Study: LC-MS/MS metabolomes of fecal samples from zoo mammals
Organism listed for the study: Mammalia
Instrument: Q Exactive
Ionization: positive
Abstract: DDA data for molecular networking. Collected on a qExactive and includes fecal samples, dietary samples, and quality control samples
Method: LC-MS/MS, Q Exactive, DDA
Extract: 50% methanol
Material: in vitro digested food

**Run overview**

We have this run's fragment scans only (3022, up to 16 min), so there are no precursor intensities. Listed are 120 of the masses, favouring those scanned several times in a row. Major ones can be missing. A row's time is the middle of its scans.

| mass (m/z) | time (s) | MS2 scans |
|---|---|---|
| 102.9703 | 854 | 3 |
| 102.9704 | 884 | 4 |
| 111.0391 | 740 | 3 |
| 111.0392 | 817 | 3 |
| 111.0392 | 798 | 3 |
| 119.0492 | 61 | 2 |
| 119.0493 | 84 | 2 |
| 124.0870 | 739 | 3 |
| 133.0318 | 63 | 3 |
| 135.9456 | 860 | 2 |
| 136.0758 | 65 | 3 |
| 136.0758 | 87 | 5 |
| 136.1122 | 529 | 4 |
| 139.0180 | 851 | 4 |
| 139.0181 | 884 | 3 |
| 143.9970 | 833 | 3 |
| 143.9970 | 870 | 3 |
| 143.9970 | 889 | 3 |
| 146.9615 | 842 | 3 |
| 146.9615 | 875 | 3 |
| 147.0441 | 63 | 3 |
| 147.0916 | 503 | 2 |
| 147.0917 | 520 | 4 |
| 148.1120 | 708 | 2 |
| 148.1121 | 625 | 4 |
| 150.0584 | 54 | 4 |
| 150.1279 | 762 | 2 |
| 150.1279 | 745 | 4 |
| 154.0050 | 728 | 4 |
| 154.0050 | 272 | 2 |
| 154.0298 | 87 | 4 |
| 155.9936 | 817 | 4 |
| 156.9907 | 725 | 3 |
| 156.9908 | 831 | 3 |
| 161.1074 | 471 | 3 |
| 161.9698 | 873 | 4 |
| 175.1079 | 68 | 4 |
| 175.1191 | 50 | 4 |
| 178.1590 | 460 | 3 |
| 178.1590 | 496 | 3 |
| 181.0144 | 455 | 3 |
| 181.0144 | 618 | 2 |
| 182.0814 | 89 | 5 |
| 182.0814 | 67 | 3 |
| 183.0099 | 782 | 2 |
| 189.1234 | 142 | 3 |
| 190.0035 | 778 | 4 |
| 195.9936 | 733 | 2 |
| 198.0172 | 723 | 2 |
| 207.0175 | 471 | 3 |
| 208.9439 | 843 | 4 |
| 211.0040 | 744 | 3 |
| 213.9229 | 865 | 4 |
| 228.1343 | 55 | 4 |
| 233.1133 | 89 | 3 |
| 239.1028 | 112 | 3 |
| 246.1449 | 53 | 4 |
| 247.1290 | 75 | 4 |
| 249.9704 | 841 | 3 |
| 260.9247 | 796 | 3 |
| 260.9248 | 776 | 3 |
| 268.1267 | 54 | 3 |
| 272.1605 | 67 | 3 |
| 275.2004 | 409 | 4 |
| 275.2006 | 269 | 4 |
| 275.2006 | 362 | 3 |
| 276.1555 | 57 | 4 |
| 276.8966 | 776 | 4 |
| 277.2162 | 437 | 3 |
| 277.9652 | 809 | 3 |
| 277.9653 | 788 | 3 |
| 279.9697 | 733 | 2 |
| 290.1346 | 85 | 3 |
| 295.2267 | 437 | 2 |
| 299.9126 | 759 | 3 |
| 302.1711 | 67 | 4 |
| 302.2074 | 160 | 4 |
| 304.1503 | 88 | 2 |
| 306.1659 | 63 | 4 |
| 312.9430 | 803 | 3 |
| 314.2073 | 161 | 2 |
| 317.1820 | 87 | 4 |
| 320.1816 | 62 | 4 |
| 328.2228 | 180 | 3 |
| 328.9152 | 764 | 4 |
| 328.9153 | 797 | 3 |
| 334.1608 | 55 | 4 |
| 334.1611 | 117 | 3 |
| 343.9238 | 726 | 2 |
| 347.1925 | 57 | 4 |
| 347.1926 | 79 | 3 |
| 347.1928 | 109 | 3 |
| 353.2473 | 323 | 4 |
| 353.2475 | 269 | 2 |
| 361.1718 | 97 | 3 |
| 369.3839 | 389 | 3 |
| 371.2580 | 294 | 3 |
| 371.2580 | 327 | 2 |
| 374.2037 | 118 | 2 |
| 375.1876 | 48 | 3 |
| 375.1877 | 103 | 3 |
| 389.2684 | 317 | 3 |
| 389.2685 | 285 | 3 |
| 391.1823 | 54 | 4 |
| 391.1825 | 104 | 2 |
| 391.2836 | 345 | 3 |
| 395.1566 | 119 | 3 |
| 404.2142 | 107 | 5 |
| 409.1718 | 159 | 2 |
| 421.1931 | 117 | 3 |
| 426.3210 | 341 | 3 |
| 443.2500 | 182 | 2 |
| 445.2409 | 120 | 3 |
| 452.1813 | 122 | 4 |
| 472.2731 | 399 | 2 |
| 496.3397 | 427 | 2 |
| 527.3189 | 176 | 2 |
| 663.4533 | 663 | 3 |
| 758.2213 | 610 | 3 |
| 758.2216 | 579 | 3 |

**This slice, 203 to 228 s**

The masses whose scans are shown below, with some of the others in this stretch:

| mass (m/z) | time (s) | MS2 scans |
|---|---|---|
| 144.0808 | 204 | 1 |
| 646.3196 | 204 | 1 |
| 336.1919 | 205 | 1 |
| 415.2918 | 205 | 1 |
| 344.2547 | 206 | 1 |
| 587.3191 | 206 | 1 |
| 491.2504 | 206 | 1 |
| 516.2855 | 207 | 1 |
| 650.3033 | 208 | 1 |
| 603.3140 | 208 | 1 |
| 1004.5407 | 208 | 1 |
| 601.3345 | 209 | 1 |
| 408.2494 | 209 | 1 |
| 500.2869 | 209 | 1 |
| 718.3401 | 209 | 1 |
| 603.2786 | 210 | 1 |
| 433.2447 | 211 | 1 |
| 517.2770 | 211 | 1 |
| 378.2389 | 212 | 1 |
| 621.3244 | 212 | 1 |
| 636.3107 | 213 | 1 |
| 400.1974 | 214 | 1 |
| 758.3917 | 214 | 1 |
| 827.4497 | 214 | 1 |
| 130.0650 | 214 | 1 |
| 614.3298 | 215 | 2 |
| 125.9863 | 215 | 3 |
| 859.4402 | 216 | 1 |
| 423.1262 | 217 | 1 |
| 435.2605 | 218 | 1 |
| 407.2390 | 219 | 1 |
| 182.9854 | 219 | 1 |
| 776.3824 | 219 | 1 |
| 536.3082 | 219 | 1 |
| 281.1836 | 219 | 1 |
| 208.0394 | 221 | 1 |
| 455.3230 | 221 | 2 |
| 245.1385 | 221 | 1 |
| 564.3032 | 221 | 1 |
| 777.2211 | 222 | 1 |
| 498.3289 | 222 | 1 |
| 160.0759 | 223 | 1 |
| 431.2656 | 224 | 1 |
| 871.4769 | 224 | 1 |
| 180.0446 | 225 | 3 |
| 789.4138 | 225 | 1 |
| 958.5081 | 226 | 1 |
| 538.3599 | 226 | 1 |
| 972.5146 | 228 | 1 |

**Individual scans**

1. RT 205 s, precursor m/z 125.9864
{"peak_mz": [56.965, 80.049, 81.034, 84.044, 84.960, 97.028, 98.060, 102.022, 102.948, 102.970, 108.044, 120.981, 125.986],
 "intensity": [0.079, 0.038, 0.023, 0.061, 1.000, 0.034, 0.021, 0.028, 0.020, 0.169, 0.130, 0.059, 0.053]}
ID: Reads as calcium adduct ion (CaC3H4NO2+). Confidence 0.65.

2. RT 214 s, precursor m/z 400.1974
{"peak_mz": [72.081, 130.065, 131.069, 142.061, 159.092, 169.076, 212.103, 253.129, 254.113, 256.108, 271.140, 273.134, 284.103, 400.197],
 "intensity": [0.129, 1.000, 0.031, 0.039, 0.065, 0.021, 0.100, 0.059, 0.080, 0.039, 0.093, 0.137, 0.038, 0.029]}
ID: Small ions: 159.092 C10H11N2+, 130.065 C9H8N+, 72.081 C4H10N+. Often a marker: 130.065 (indole methylene); isomers are possible. Ranked ion formulas (unconfirmed): C20H26N5O4+, score 0.35. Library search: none.

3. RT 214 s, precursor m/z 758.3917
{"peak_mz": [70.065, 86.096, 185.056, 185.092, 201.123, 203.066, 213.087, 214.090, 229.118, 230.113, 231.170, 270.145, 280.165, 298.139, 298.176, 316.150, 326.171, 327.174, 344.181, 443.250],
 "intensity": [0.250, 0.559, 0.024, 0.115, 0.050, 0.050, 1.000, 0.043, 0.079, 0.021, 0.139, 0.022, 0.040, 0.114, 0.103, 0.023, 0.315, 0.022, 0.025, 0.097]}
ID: Ion C33H56N7O13+, likely [M+H]+ of C33H55N7O13; structure open. Confidence 0.77.
Peak formulas, by exact mass:
- 70.065 = C4H8N+
- 86.096 = C5H12N+
- 185.092 = C8H13N2O3+
- 201.123 = C9H17N2O3+
- 203.066 = C7H11N2O5+
- 213.087 = C9H13N2O4+
- 229.118 = C10H17N2O4+
- 231.170 = C11H23N2O3+
- 280.165 = C14H22N3O3+
- 298.139 = C13H20N3O5+
- 298.176 = C14H24N3O4+
- 326.171 = C15H24N3O5+

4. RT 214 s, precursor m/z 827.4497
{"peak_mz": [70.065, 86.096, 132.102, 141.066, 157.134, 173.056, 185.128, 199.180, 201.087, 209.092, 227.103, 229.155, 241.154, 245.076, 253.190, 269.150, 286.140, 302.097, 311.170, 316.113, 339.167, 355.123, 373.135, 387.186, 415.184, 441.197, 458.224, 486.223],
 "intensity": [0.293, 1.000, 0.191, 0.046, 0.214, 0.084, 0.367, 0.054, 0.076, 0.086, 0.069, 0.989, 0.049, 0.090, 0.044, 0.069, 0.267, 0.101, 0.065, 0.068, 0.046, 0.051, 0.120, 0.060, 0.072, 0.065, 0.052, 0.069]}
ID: Ion formula probably C37H63N8O13+. Confidence 0.56.
Peak formulas, by exact mass:
- 70.065 = C4H8N+
- 86.096 = C5H12N+
- 132.102 = C6H14NO2+
- 141.066 = C6H9N2O2+
- 157.134 = C8H17N2O+
- 185.128 = C9H17N2O2+
- 199.180 = C11H23N2O+
- 201.087 = C8H13N2O4+
- 209.092 = C10H13N2O3+
- 227.103 = C10H15N2O4+
- 229.155 = C11H21N2O3+
- 241.154 = C12H21N2O3+
- 245.076 = C9H13N2O6+
- 253.190 = C14H25N2O2+
- 269.150 = C13H21N2O4+
- 286.140 = C12H20N3O5+
- 302.097 = C23H12N+
- 316.113 = C24H14N+
- 415.184 = C18H23N8O4+
- 486.223 = C25H32N3O7+

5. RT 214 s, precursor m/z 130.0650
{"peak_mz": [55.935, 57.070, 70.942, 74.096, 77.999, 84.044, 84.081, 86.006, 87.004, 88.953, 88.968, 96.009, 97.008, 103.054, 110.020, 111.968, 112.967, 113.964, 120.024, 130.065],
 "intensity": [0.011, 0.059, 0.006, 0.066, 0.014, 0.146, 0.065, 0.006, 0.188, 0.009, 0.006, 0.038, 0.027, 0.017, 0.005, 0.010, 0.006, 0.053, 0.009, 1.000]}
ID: Ion formula C9H8N+; adduct and structure open. Another ion of the same compound would help confirm this.

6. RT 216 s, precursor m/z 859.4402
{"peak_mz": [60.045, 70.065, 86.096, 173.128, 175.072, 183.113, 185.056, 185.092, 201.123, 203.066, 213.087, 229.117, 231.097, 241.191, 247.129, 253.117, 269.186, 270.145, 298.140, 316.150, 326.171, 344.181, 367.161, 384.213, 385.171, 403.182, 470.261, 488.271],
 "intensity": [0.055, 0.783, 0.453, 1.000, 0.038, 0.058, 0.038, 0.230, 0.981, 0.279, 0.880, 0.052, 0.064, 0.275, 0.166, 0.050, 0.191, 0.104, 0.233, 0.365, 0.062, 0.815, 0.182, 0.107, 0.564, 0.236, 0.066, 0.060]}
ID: Ion C37H63N8O15+, likely [M+H]+ of C37H62N8O15; structure open. Confidence 0.87.
Peak formulas, by exact mass:
- 60.045 = C2H6NO+
- 70.065 = C4H8N+
- 86.096 = C5H12N+
- 173.128 = C8H17N2O2+
- 183.113 = C9H15N2O2+
- 185.092 = C8H13N2O3+
- 201.123 = C9H17N2O3+
- 203.066 = C7H11N2O5+
- 213.087 = C9H13N2O4+
- 229.117 = C10H17N2O4+
- 231.097 = C9H15N2O5+
- 241.191 = C13H25N2O2+
- 247.129 = C10H19N2O5+
- 269.186 = C14H25N2O3+
- 270.145 = C12H20N3O4+
- 298.140 = C13H20N3O5+
- 316.150 = C13H22N3O6+
- 344.181 = C15H26N3O6+
- 384.213 = C18H30N3O6+
- 470.261 = C21H36N5O7+

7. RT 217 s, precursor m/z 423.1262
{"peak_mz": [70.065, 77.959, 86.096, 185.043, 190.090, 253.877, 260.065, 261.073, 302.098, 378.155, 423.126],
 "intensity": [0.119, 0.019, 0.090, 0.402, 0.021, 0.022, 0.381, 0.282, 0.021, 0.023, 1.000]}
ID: Mass differences fit C6H10O5 to 261.073. Small ions: 86.096 C5H12N+, 70.065 C4H8N+. Often a marker: 86.096 (leucine or isoleucine immonium), 70.065 (proline immonium); isomers are possible. No confident formula. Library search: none.

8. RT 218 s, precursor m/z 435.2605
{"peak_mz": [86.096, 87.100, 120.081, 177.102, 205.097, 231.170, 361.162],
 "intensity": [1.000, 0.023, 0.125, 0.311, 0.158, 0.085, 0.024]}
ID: Ion C22H35N4O5+, likely [M+H]+ of C22H34N4O5; structure open. Confidence 1.00. Class: Polypeptides.
Peak formulas, by exact mass:
- 86.096 = C5H12N+
- 120.081 = C8H10N+
- 177.102 = C10H13N2O+
- 205.097 = C11H13N2O2+
- 231.170 = C11H23N2O3+

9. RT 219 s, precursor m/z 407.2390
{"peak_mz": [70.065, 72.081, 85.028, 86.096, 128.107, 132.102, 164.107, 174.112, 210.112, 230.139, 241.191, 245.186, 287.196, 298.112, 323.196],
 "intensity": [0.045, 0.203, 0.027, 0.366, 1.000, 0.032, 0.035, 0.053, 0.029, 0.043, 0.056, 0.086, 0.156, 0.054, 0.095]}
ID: Ranked ion formulas (unconfirmed): C18H35N2O8+, score 0.56. Under C18H35N2O8+: assigned product ions: 323.196 C17H27N2O4+, 287.196 C14H27N2O4+, 245.186 C12H25N2O3+, 241.191 C13H25N2O2+, 230.139 C11H20NO4+, 174.112 C8H16NO3+, 128.107 C7H14NO+, 86.096 C5H12N+, 72.081 C4H10N+, 70.065 C4H8N+. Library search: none.

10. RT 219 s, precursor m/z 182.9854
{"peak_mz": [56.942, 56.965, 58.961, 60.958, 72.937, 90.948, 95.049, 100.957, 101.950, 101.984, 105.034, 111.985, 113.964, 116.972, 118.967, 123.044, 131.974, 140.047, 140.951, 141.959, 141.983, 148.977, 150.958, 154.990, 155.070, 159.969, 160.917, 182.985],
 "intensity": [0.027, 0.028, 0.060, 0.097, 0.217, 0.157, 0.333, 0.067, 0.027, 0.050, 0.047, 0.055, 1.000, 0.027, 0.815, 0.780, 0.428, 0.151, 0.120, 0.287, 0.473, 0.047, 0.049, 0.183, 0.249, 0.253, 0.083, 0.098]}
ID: Reads as iron adduct ion (FeC5H7N2O2+). This scan alone may not settle the call. Confidence 0.86.

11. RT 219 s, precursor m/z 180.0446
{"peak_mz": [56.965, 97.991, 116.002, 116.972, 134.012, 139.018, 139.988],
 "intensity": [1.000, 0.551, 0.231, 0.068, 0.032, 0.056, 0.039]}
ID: Reads as calcium adduct ion (CaC6H10N3O+). Confidence 0.94.

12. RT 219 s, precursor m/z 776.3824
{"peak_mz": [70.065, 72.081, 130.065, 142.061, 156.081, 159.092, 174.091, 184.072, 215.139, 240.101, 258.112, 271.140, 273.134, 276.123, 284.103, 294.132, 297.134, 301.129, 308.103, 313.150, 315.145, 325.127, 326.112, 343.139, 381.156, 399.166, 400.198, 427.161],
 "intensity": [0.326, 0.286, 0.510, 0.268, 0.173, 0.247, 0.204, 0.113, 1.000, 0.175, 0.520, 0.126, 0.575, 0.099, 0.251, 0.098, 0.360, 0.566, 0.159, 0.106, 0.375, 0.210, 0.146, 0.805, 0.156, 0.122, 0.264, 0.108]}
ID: Ion formula probably C36H54N7O12+. Confidence 0.52.
Peak formulas, by exact mass:
- 70.065 = C4H8N+
- 72.081 = C4H10N+
- 130.065 = C9H8N+
- 142.061 = C5H8N3O2+
- 156.081 = C11H10N+
- 159.092 = C10H11N2+
- 174.091 = C11H12NO+
- 215.139 = C10H19N2O3+
- 240.101 = C15H14NO2+
- 258.112 = C15H16NO3+
- 273.134 = C14H17N4O2+
- 276.123 = C15H18NO4+
- 284.103 = C15H14N3O3+
- 301.129 = C15H17N4O3+
- 308.103 = C17H14N3O3+
- 325.127 = C16H21O7+
- 381.156 = C20H21N4O4+
- 400.198 = C20H26N5O4+

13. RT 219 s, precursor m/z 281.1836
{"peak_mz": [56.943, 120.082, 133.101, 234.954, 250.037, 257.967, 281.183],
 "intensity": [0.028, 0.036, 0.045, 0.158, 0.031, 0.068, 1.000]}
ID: Ion formula C13H26N2NaO3+; adduct and structure open. Another ion of the same compound would help confirm this.

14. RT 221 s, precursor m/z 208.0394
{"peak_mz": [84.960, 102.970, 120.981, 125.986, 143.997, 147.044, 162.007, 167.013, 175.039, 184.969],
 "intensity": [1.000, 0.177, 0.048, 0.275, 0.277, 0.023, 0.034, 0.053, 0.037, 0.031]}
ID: Reads as calcium adduct ion (CaC7H10N3O2+). Confidence 0.80.

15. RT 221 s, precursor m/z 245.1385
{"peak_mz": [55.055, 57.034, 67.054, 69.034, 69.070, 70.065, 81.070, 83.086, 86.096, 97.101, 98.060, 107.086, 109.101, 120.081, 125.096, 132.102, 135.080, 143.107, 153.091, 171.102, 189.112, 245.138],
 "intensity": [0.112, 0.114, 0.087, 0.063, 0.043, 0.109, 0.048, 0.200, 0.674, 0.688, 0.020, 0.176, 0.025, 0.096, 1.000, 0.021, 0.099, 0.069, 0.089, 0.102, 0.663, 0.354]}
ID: Mass differences fit C6H10O5 to 83.086. Small ions: 171.102 C9H15O3+, 153.091 C9H13O2+, 143.107 C8H15O2+, 125.096 C8H13O+, 120.081 C8H10N+, 107.086 C8H11+, 97.101 C7H13+, 86.096 C5H12N+, 83.086 C6H11+, 70.065 C4H8N+, 69.034 C4H5O+, 67.054 C5H7+, 57.034 C3H5O+, 55.055 C4H7+. Often a marker: 86.096 (leucine or isoleucine immonium); isomers are possible. No confident formula. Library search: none.

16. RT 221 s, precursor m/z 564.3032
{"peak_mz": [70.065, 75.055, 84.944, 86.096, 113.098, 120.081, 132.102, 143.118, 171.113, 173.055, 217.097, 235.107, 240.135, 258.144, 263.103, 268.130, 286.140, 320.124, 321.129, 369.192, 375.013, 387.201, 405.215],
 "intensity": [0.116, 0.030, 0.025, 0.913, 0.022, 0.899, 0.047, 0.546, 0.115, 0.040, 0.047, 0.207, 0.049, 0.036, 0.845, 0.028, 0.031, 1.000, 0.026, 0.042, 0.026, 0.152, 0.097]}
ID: Ion C27H42N5O8+, likely [M+H]+ of C27H41N5O8; structure open. Confidence 1.00.
Peak formulas, by exact mass:
- 70.065 = C4H8N+
- 86.096 = C5H12N+
- 120.081 = C8H10N+
- 132.102 = C6H14NO2+
- 143.118 = C7H15N2O+
- 171.113 = C8H15N2O2+
- 217.097 = C12H13N2O2+
- 235.107 = C12H15N2O3+
- 240.135 = C11H18N3O3+
- 263.103 = C13H15N2O4+
- 320.124 = C15H18N3O5+
- 369.192 = C20H25N4O3+
- 387.201 = C19H31O8+

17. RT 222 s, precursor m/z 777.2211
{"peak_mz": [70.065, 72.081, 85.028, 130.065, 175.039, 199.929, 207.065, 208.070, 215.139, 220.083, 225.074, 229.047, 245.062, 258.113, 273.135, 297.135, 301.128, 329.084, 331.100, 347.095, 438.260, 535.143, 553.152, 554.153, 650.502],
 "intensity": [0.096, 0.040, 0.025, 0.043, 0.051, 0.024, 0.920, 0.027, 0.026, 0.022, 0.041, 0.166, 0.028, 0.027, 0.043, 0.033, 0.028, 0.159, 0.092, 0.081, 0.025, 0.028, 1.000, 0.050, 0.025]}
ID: Ion C34H42NaO19+, likely [M+Na]+ of C34H42O19; structure open. Confidence 0.95. Class: Cinnamic acids and derivatives.
Ranked candidates for C34H42O19 [M+Na]+:
- 1,2-Disinapoylgentiobiose, COc1cc(C=CC(=O)OC2OC(COC3OC(CO)C(O)C(O)C3O)C(O)C(O)C2OC(=O)C=Cc2cc(OC)c(O)c(OC)c2)cc(OC)c1O (21%)
- Sibiricose A4, COc1cc(C=CC(=O)OC2C(CO)OC(OC3(CO)OC(CO)C(O)C3OC(=O)C=Cc3cc(OC)c(O)c(OC)c3)C(O)C2O)cc(OC)c1O (7%)
- COc1cc(C=CC(=O)OCC2OC(OCC3OC(OC(=O)C=Cc4cc(OC)c(O)c(OC)c4)C(O)C(O)C3O)C(O)C(O)C2O)cc(OC)c1O (6%)
- COc1cc(C=CC(=O)OC2OC(COC3OC(CO)C(O)C(O)C3O)C(OC(=O)C=Cc3cc(OC)c(O)c(OC)c3)C(O)C2O)cc(OC)c1O (4%)
- 3',6-Disinapoylsucrose, COc1cc(C=CC(=O)OCC2OC(OC3(CO)OC(CO)C(O)C3OC(=O)C=Cc3cc(OC)c(O)c(OC)c3)C(O)C(O)C2O)cc(OC)c1O (4%)
- not listed (58%)
Peak formulas, by exact mass:
- 175.039 = C10H7O3+
- 207.065 = C11H11O4+
- 229.047 = C11H10NaO4+
- 329.084 = C12H18NaO9+
- 331.100 = C12H20NaO9+
- 347.095 = C12H20NaO10+
- 553.152 = C23H30NaO14+

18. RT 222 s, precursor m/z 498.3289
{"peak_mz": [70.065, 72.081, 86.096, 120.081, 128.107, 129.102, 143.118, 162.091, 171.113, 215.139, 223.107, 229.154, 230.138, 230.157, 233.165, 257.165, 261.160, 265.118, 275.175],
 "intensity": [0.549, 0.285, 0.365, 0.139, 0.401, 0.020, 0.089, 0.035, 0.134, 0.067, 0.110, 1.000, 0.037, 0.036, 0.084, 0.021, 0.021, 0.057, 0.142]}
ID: Tentatively CCC(C)C(N)C(=O)NC(C(=O)N1CCCC1C(=O)NC(C(=O)NC(C)C(=O)O)C(C)C)C(C)C or a related isomer (C24H43N5O6, [M+H]+). Confidence 0.50.
Peak formulas, by exact mass:
- 70.065 = C4H8N+
- 72.081 = C4H10N+
- 86.096 = C5H12N+
- 120.081 = C8H10N+
- 128.107 = C7H14NO+
- 143.118 = C7H15N2O+
- 171.113 = C8H15N2O2+
- 215.139 = C10H19N2O3+
- 223.107 = C11H15N2O3+
- 229.154 = C11H21N2O3+
- 233.165 = C14H21N2O+
- 265.118 = C13H17N2O4+
- 275.175 = C16H23N2O2+

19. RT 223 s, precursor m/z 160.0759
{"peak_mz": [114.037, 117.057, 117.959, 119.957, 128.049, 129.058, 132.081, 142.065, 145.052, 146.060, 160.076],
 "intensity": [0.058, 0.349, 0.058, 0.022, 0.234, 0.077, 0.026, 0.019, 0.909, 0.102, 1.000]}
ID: Ion formula C10H10NO+; adduct and structure open. Confidence 0.99.
Peak formulas, by exact mass:
- 117.057 = C8H7N+•
- 128.049 = C9H6N+ loss of CH4O
- 145.052 = C9H7NO+•
- 146.060 = C9H8NO+ loss of CH2
- 160.076 = precursor

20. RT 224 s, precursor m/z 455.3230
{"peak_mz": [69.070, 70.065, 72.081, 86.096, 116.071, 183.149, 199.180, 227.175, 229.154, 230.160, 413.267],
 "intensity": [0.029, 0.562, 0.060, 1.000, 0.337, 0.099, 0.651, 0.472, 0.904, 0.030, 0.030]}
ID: Ion formula C23H43N4O5+; adduct and structure open. Confidence 1.00.
Peak formulas, by exact mass:
- 70.065 = C4H8N+
- 72.081 = C4H10N+
- 86.096 = C5H12N+
- 116.071 = C5H10NO2+
- 183.149 = C10H19N2O+
- 199.180 = C11H23N2O+
- 227.175 = C12H23N2O2+
- 229.154 = C11H21N2O3+

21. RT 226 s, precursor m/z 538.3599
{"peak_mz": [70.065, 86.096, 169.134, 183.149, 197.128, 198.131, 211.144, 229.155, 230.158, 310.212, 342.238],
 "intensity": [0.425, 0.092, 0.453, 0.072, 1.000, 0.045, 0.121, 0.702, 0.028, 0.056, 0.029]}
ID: Ion C27H48N5O6+, likely [M+H]+ of C27H47N5O6; structure open. Confidence 0.98.
Ranked candidates for C27H47N5O6 [M+H]+:
- CCC(C)C(NC(=O)C1CCCN1C(=O)C(CC(C)C)NC(=O)C(NC(=O)C1CCCN1)C(C)C)C(=O)O (in silico) (7%)
- CCC(C)C(N)C(=O)N1CCCC1C(=O)NC(C(=O)N1CCCC1C(=O)NC(CC(C)C)C(=O)O)C(C)C (in silico) (3%)
- not listed (90%)
Peak formulas, by exact mass:
- 70.065 = C4H8N+
- 86.096 = C5H12N+
- 169.134 = C9H17N2O+
- 183.149 = C10H19N2O+
- 197.128 = C10H17N2O2+
- 211.144 = C11H19N2O2+
- 229.155 = C11H21N2O3+
- 310.212 = C16H28N3O3+

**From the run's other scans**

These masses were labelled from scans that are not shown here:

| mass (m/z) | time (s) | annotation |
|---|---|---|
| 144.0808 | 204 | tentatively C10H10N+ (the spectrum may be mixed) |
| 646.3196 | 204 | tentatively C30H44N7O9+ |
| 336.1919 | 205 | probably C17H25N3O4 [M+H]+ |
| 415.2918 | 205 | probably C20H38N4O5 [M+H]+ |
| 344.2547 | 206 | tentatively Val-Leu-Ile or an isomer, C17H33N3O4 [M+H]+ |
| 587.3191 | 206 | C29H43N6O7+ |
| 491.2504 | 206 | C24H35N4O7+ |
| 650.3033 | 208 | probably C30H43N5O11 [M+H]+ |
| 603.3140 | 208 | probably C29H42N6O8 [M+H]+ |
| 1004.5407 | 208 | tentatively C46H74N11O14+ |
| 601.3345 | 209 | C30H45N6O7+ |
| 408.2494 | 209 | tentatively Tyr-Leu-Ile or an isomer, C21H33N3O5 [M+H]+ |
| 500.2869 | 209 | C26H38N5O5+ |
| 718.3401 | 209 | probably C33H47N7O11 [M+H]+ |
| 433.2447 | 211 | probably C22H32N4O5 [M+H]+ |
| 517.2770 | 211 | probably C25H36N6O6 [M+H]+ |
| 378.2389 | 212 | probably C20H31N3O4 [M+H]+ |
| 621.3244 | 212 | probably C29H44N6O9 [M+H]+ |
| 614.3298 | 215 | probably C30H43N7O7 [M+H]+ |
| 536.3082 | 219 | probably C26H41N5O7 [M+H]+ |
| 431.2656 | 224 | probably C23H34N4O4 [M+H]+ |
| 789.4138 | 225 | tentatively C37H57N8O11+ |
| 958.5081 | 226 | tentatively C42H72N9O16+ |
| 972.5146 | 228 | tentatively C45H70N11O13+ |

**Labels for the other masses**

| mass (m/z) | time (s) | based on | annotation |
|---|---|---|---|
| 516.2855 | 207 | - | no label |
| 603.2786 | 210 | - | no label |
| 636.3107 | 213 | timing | probably [M+Na]+ of the molecule that gives 614.3298 (C30H43N7O7) |
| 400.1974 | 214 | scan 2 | no label |
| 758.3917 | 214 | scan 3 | probably C33H55N7O13 [M+H]+ |
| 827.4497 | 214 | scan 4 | tentatively C37H63N8O13+ |
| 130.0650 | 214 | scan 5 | probably C9H8N+ |
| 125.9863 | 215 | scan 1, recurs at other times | probably a calcium adduct ion (perhaps background, or a peak's tail) |
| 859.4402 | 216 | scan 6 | probably C37H62N8O15 [M+H]+ |
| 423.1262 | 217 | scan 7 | no label |
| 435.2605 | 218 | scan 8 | probably C22H34N4O5 [M+H]+ |
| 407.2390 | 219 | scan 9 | no label |
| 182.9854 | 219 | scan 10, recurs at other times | probably an iron adduct ion (perhaps background, or a peak's tail) |
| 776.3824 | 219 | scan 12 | tentatively C36H54N7O12+ |
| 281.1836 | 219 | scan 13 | probably C13H26N2NaO3+ |
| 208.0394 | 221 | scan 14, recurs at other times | probably a calcium adduct ion (perhaps background, or a peak's tail) |
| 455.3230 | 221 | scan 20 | C23H43N4O5+ |
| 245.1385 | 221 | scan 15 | no label |
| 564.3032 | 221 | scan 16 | probably C27H41N5O8 [M+H]+ |
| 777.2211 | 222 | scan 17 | probably C34H42O19 [M+Na]+ |
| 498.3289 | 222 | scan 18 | tentatively CCC(C)C(N)C(=O)NC(C(=O)N1CCCC1C(=O)NC(C(=O)NC(C)C(=O)O)C(C)C)C(C)C or an isomer, C24H43N5O6 [M+H]+ |
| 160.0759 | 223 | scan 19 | C10H10NO+ |
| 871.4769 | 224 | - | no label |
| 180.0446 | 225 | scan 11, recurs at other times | probably a calcium adduct ion (perhaps background, or a peak's tail) |
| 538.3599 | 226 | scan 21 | probably C27H47N5O6 [M+H]+ |

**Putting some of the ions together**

- At 215 s, 2 masses probably come from one molecule, C30H43N7O7: 614.3298 [M+H]+ and 636.3107 [M+Na]+.